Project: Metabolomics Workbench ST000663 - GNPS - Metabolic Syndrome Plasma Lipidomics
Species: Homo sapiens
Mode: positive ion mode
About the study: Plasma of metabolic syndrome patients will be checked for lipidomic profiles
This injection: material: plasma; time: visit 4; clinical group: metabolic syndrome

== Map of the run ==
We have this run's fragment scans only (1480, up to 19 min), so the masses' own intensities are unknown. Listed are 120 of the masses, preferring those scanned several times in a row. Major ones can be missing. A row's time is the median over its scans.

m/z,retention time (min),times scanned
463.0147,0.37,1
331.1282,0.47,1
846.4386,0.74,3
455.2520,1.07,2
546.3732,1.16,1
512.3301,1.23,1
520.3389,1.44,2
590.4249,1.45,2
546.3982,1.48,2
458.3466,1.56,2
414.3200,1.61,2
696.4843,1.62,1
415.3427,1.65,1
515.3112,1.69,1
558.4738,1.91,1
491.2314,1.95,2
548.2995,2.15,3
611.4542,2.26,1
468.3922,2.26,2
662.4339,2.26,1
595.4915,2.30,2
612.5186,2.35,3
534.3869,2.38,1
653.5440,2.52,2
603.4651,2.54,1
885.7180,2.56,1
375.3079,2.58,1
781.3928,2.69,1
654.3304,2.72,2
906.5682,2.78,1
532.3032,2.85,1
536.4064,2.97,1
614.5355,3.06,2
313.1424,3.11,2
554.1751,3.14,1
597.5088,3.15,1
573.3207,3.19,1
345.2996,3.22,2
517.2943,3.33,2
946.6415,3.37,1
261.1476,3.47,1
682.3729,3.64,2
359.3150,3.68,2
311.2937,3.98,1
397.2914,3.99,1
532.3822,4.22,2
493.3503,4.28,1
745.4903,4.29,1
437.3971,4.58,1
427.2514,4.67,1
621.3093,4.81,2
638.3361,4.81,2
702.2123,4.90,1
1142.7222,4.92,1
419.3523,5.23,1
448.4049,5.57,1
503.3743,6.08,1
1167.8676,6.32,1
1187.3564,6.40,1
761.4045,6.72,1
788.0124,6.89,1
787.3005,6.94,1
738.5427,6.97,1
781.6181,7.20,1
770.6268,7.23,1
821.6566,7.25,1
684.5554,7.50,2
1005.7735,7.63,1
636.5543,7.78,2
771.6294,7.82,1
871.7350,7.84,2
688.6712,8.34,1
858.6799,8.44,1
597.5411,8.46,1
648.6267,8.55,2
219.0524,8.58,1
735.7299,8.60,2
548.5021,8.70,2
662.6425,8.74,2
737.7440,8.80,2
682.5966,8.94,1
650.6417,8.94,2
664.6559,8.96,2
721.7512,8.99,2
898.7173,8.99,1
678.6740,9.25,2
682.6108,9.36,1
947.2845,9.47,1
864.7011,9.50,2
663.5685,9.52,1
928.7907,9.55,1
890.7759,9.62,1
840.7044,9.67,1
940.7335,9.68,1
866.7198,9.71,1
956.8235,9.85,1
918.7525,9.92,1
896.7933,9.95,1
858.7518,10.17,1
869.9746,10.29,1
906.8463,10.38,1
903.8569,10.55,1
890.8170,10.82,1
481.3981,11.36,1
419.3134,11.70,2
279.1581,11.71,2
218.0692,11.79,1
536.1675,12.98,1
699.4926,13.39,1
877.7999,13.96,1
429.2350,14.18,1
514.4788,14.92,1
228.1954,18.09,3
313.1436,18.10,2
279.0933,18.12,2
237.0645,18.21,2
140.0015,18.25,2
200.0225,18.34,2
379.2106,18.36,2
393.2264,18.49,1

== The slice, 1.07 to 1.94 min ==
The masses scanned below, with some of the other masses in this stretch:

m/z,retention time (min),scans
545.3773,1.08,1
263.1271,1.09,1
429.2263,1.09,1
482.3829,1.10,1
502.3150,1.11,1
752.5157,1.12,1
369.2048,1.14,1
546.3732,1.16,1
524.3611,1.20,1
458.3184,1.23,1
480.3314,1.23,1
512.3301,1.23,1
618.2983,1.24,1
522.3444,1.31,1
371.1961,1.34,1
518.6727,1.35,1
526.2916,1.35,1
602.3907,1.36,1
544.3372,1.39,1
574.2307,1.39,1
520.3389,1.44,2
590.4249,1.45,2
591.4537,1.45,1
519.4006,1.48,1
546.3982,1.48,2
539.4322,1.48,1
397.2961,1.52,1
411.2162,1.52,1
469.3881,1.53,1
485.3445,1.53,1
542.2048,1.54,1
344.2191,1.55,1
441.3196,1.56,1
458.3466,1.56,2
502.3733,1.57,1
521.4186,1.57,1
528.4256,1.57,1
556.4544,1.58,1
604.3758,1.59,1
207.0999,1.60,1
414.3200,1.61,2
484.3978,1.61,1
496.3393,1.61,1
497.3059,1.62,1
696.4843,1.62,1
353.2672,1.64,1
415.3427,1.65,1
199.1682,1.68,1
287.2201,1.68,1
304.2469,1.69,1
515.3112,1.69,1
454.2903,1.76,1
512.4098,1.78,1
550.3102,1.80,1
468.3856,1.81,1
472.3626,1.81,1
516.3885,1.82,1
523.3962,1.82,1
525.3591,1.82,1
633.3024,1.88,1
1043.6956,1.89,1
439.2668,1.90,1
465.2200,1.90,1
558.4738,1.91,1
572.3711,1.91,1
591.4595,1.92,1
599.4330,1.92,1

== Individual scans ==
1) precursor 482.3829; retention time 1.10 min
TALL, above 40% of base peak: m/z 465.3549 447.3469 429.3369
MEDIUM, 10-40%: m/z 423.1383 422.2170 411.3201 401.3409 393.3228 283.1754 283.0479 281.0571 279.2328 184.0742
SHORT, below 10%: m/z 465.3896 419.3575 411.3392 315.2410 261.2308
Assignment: The ion is C28H52NO5+. (p = 0.93).
Annotated peaks: 447.3469: C28H47O4+ (loss of H2O + NH3) | 429.3369: C28H45O3+ (loss of 2 H2O + NH3) | 401.3409: C27H45O2+ | 393.3228: C24H43NO3+• | 279.2328: C18H31O2+

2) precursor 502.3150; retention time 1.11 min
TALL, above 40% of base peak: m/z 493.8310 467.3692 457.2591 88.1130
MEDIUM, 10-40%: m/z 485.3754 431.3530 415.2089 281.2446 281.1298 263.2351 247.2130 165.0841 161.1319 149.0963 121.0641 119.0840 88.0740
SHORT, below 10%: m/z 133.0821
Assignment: Precursor loses C2H7N to 457.2591. By mass alone: 161.1319 C12H17+, 88.1130 C5H14N+. Formula: undetermined. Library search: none.

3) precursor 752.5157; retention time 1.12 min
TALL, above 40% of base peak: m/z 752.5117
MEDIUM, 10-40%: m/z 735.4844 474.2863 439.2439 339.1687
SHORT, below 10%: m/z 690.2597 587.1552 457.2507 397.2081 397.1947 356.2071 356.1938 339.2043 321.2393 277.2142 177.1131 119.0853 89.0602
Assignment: By mass alone: 119.0853 C9H11+, 89.0602 C4H9O2+. Formula: undetermined. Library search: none.

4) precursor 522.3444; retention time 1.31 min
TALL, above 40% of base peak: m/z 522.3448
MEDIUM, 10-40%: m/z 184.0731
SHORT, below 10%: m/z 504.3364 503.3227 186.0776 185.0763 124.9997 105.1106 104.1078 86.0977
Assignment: Probably LPC 18:2, C26H50NO7P, as [M+H]+. What was isolated is the M+2 isotope of that ion. (p = 0.82)

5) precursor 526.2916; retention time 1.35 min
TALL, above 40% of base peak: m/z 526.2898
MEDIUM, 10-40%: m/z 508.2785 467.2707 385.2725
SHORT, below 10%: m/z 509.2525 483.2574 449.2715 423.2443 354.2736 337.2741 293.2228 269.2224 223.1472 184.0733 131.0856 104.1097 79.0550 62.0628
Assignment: The ion is C27H45NO7P+. This scan alone may not settle the call.

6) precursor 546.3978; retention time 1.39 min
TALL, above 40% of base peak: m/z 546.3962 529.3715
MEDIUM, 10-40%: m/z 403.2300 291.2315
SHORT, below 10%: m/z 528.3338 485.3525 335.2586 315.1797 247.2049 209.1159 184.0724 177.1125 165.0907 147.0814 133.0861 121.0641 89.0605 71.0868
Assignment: Precursor loses NH3 to 529.3715. By mass alone: 89.0605 C4H9O2+. Formula: undetermined. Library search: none.

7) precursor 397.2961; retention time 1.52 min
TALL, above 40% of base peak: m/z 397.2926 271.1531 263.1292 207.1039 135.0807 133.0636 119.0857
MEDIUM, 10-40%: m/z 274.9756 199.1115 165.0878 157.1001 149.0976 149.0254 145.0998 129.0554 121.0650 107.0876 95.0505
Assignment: Ion formula probably C23H41O5+. This scan alone may not settle the call.

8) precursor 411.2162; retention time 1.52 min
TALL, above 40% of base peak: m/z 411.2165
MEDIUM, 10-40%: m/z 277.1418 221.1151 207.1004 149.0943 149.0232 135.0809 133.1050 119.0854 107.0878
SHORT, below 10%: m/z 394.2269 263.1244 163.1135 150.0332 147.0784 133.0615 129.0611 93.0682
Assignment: By mass alone: 119.0854 C9H11+. Formula: undetermined. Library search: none.

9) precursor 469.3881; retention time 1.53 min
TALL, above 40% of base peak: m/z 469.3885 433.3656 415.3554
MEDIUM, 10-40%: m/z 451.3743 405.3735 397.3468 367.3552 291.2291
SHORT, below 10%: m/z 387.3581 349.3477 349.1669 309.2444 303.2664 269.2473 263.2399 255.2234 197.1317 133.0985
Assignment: Ion C28H53O5+, likely [M+H]+ of C28H52O5; structure open. (p = 0.86).
Annotated peaks: 469.3885: precursor | 433.3656: C28H49O3+ (loss of 2 H2O) | 415.3554: C28H47O2+ (loss of 3 H2O) | 405.3735: C27H49O2+ (loss of CH2O2 + H2O) | 397.3468: C28H45O+ | 349.3477: C24H45O+ | 309.2444: C19H33O3+ | 269.2473: C17H33O2+ | 197.1317: C15H17+

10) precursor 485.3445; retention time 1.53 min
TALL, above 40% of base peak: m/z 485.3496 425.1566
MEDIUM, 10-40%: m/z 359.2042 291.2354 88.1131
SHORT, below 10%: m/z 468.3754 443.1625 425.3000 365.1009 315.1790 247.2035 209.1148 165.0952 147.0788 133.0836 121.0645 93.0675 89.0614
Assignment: The ion is C27H49O7+. This scan alone may not settle the call.

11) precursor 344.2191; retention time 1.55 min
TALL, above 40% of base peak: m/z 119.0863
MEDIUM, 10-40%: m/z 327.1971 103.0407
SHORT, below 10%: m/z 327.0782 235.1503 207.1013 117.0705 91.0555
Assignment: By mass alone: 119.0863 C9H11+. Candidate ion formulas, none certain: C21H30NO3+ 0.32. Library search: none.

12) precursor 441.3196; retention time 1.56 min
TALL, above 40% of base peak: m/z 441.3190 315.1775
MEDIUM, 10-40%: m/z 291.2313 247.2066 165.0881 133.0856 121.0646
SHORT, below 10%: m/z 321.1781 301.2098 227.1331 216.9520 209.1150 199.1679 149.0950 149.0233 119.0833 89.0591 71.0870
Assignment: The ion is C25H45O6+. This scan alone may not settle the call.

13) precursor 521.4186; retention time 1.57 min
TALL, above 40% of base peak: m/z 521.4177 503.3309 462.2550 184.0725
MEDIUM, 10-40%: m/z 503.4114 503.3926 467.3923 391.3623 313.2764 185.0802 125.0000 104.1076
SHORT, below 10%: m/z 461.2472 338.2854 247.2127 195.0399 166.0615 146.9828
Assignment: Precursor loses H2O to 503.4114. By mass alone: 104.1076 C5H14NO+. Formula: undetermined. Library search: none.

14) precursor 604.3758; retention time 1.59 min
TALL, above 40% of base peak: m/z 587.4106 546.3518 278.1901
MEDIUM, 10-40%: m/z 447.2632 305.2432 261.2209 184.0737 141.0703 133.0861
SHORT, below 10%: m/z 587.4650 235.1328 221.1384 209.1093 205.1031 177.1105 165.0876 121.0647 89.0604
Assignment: By mass alone: 141.0703 C11H9+, 89.0604 C4H9O2+. Formula: undetermined. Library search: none.

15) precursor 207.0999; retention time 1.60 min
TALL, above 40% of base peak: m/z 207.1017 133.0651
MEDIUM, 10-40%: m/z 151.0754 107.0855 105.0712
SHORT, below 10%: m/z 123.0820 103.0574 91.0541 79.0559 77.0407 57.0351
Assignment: Ion formula probably C12H15O3+. This scan alone may not settle the call. (p = 0.85).
Annotated peaks: 207.1017: precursor | 151.0754: C9H11O2+ (loss of C3H4O) | 133.0651: C9H9O+ (loss of C3H6O2) | 107.0855: C8H11+ | 91.0541: C7H7+

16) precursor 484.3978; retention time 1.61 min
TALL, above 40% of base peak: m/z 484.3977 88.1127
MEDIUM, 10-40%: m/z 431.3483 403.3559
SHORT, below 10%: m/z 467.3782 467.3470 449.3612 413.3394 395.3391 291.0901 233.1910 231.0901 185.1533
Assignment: Ion formula probably C28H54NO5+. This scan alone may not settle the call. (p = 0.75).
Annotated peaks: 484.3977: precursor | 449.3612: C28H49O4+ (loss of H2O + NH3) | 413.3394: C28H45O2+ | 403.3559: C27H47O2+ | 88.1127: C5H14N+

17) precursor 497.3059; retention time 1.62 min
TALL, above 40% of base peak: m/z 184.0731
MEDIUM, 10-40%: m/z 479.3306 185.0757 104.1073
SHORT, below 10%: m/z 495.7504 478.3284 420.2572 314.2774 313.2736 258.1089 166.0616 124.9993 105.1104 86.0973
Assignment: By mass alone: 104.1073 C5H14NO+, 86.0973 C5H12N+. Formula: undetermined. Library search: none.

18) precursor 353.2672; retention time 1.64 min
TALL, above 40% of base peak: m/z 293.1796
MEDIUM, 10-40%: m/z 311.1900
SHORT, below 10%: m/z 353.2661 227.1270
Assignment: The ion is C21H37O4+. This ion alone may not settle the call. Much of the strong signal is not assigned to this ion.

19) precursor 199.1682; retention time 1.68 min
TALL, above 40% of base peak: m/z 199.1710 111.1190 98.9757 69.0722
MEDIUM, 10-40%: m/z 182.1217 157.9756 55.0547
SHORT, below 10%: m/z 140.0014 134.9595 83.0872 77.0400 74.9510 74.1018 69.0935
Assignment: Ion formula probably C12H23O2+. The call may need more than this one scan. Much of the strong signal is not assigned to this ion.

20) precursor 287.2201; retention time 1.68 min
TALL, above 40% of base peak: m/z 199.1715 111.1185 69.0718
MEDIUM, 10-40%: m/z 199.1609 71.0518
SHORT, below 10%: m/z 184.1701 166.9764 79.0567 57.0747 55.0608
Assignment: The ion is C16H31O4+. This ion alone may not settle the call. Much of the strong signal is not assigned to this ion.

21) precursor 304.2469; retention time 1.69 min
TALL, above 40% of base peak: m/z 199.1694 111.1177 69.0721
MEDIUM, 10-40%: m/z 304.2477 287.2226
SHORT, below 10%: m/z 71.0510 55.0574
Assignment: Likely 2,2,4-Trimethyl-1,3-pentadienol diisobutyrate, CC(C)C(=O)OCC(C)(C)C(OC(=O)C(C)C)C(C)C (C16H30O4, [M+NH4]+). (p = 0.89). Class: Carboxylic acids and derivatives.
Candidates for C16H30O4 [M+NH4]+, with the chance of each: 2,2,4-Trimethyl-1,3-pentadienol diisobutyrate, CC(C)C(=O)OCC(C)(C)C(OC(=O)C(C)C)C(C)C 0.89 | not listed 0.11
Annotated peaks: 304.2477: precursor | 287.2226: C16H31O4+ (loss of NH3) | 199.1694: C12H23O2+ | 111.1177: C8H15+

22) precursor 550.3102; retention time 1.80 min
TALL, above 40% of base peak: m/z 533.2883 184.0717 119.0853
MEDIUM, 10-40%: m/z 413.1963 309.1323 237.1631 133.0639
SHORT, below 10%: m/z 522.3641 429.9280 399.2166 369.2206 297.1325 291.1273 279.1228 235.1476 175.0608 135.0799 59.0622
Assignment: Precursor loses NH3 to 533.2883. By mass alone: 119.0853 C9H11+. Formula: undetermined. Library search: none.

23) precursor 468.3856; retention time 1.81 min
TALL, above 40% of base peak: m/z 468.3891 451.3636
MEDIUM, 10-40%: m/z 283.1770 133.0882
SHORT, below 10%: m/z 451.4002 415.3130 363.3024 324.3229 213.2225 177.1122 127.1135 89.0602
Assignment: Ion C24H54NO7+, likely [M+NH4]+ of C24H50O7; structure open. (p = 0.92). Class: Organooxygen compounds.
Candidates for C24H50O7 [M+NH4]+, with the chance of each: Hexaethylene glycol monododecyl ether, CCCCCCCCCCCCOCCOCCOCCOCCOCCOCCO 0.28 | CCCCCCCCCCC(C)OCCOCCOCCOCCOCCOCCO (in silico) 0.04 | CCCCCCCC(CCCC)OCCOCCOCCOCCOCCOCCO 0.03 | not listed 0.65
Annotated peaks: 468.3891: precursor | 451.3636: C24H51O7+ (loss of NH3) | 283.1770: C12H27O7+ | 213.2225: C14H29O+

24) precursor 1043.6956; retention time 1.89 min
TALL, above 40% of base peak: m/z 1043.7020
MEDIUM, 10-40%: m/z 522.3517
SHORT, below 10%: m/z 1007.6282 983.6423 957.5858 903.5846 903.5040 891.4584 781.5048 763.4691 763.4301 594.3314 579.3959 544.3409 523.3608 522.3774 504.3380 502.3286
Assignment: The ion is C52H105N2O14P2+. This ion alone may not settle the call.

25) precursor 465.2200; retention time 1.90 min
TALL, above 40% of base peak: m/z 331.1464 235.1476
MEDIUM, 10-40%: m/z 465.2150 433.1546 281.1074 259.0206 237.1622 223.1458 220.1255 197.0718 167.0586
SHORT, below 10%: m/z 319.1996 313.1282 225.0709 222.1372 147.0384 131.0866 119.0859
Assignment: By mass alone: 131.0866 C10H11+, 119.0859 C9H11+. Formula: undetermined. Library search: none.

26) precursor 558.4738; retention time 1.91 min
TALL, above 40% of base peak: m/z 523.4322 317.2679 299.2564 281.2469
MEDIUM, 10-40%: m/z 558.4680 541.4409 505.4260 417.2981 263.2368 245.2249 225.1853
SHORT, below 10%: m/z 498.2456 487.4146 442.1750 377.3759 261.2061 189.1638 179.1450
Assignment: Ion formula probably C32H64NO6+. (p = 0.89).
Annotated peaks: 558.4680: precursor | 505.4260: C32H57O4+ (loss of 2 H2O + NH3) | 487.4146: C32H55O3+ | 377.3759: C26H49O+ | 317.2679: C18H37O4+ | 281.2469: C18H33O2+ | 263.2368: C18H31O+ | 261.2061: C14H29O4+ | 225.1853: C14H25O2+ | 189.1638: C14H21+

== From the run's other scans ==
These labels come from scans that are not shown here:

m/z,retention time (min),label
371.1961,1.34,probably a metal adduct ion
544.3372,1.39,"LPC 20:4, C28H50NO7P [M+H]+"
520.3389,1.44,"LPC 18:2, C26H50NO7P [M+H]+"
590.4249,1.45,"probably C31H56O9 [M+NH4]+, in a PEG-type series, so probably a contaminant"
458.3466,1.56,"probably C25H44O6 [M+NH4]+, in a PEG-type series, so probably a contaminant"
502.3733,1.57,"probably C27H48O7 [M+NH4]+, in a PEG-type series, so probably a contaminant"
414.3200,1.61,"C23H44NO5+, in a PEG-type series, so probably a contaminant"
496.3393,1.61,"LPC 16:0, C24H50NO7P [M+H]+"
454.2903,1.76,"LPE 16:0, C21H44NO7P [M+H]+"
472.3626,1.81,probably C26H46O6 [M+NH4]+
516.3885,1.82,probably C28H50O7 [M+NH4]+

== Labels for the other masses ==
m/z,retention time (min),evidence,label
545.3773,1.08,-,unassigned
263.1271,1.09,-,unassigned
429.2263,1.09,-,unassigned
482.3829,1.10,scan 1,C28H52NO5+
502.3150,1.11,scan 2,unassigned
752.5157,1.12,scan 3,unassigned
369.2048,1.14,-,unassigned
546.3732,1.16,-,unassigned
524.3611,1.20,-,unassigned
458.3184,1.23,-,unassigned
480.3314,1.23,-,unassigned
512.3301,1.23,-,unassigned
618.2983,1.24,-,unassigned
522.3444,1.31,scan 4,perhaps an isotope peak of C26H51NO7P+
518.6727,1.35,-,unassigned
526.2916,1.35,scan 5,probably C27H45NO7P+
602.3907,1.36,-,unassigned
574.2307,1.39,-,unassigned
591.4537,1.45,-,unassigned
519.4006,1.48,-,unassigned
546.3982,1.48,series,"likely a PEG-type polymer or detergent, in a series 44.026 Da apart in neutral mass"
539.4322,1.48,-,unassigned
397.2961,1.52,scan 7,tentatively C23H41O5+
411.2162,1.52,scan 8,unassigned
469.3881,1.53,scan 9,probably C28H52O5 [M+H]+
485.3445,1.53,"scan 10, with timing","probably [M+H]+ of the molecule that gives 502.3733 (C27H48O7), in a PEG-type series, so probably a contaminant"
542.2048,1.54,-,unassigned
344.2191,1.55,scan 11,unassigned
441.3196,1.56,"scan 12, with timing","probably [M+H]+ of the molecule that gives 458.3466 (C25H44O6), in a PEG-type series, so probably a contaminant"
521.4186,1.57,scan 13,unassigned
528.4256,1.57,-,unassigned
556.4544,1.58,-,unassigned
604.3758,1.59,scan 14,unassigned
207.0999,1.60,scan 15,tentatively C12H15O3+
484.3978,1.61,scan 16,tentatively C28H54NO5+
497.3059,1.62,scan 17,unassigned
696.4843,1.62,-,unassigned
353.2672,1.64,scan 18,probably C21H37O4+ (the spectrum may be mixed)
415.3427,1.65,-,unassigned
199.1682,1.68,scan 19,tentatively C12H23O2+ (the spectrum may be mixed)
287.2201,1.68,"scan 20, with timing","probably [M+H]+ of the molecule that gives 304.2469 (C16H30O4), usually a lab contaminant"
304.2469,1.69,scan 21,"likely 2,2,4-Trimethyl-1,3-pentadienol diisobutyrate, C16H30O4 [M+NH4]+, usually a lab contaminant"
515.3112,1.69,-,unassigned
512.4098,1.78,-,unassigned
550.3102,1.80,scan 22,unassigned
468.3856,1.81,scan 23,probably C24H50O7 [M+NH4]+
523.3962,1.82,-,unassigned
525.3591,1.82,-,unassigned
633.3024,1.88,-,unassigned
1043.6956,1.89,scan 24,probably C52H105N2O14P2+
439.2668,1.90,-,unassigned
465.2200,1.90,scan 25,unassigned
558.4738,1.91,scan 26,tentatively C32H64NO6+
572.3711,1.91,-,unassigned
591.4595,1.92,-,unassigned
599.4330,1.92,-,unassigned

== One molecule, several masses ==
- At 1.56 min, 2 masses probably come from one molecule, C25H44O6, in a PEG-type series, so probably a contaminant: 458.3466 [M+NH4]+ and 441.3196 [M+H]+.
- At 1.57 min, 2 masses probably come from one molecule, C27H48O7, in a PEG-type series, so probably a contaminant: 502.3733 [M+NH4]+ and 485.3445 [M+H]+.
- At 1.69 min, 2 masses probably come from one molecule, likely 2,2,4-Trimethyl-1,3-pentadienol diisobutyrate (C16H30O4), usually a lab contaminant: 304.2469 [M+NH4]+ and 287.2201 [M+H]+.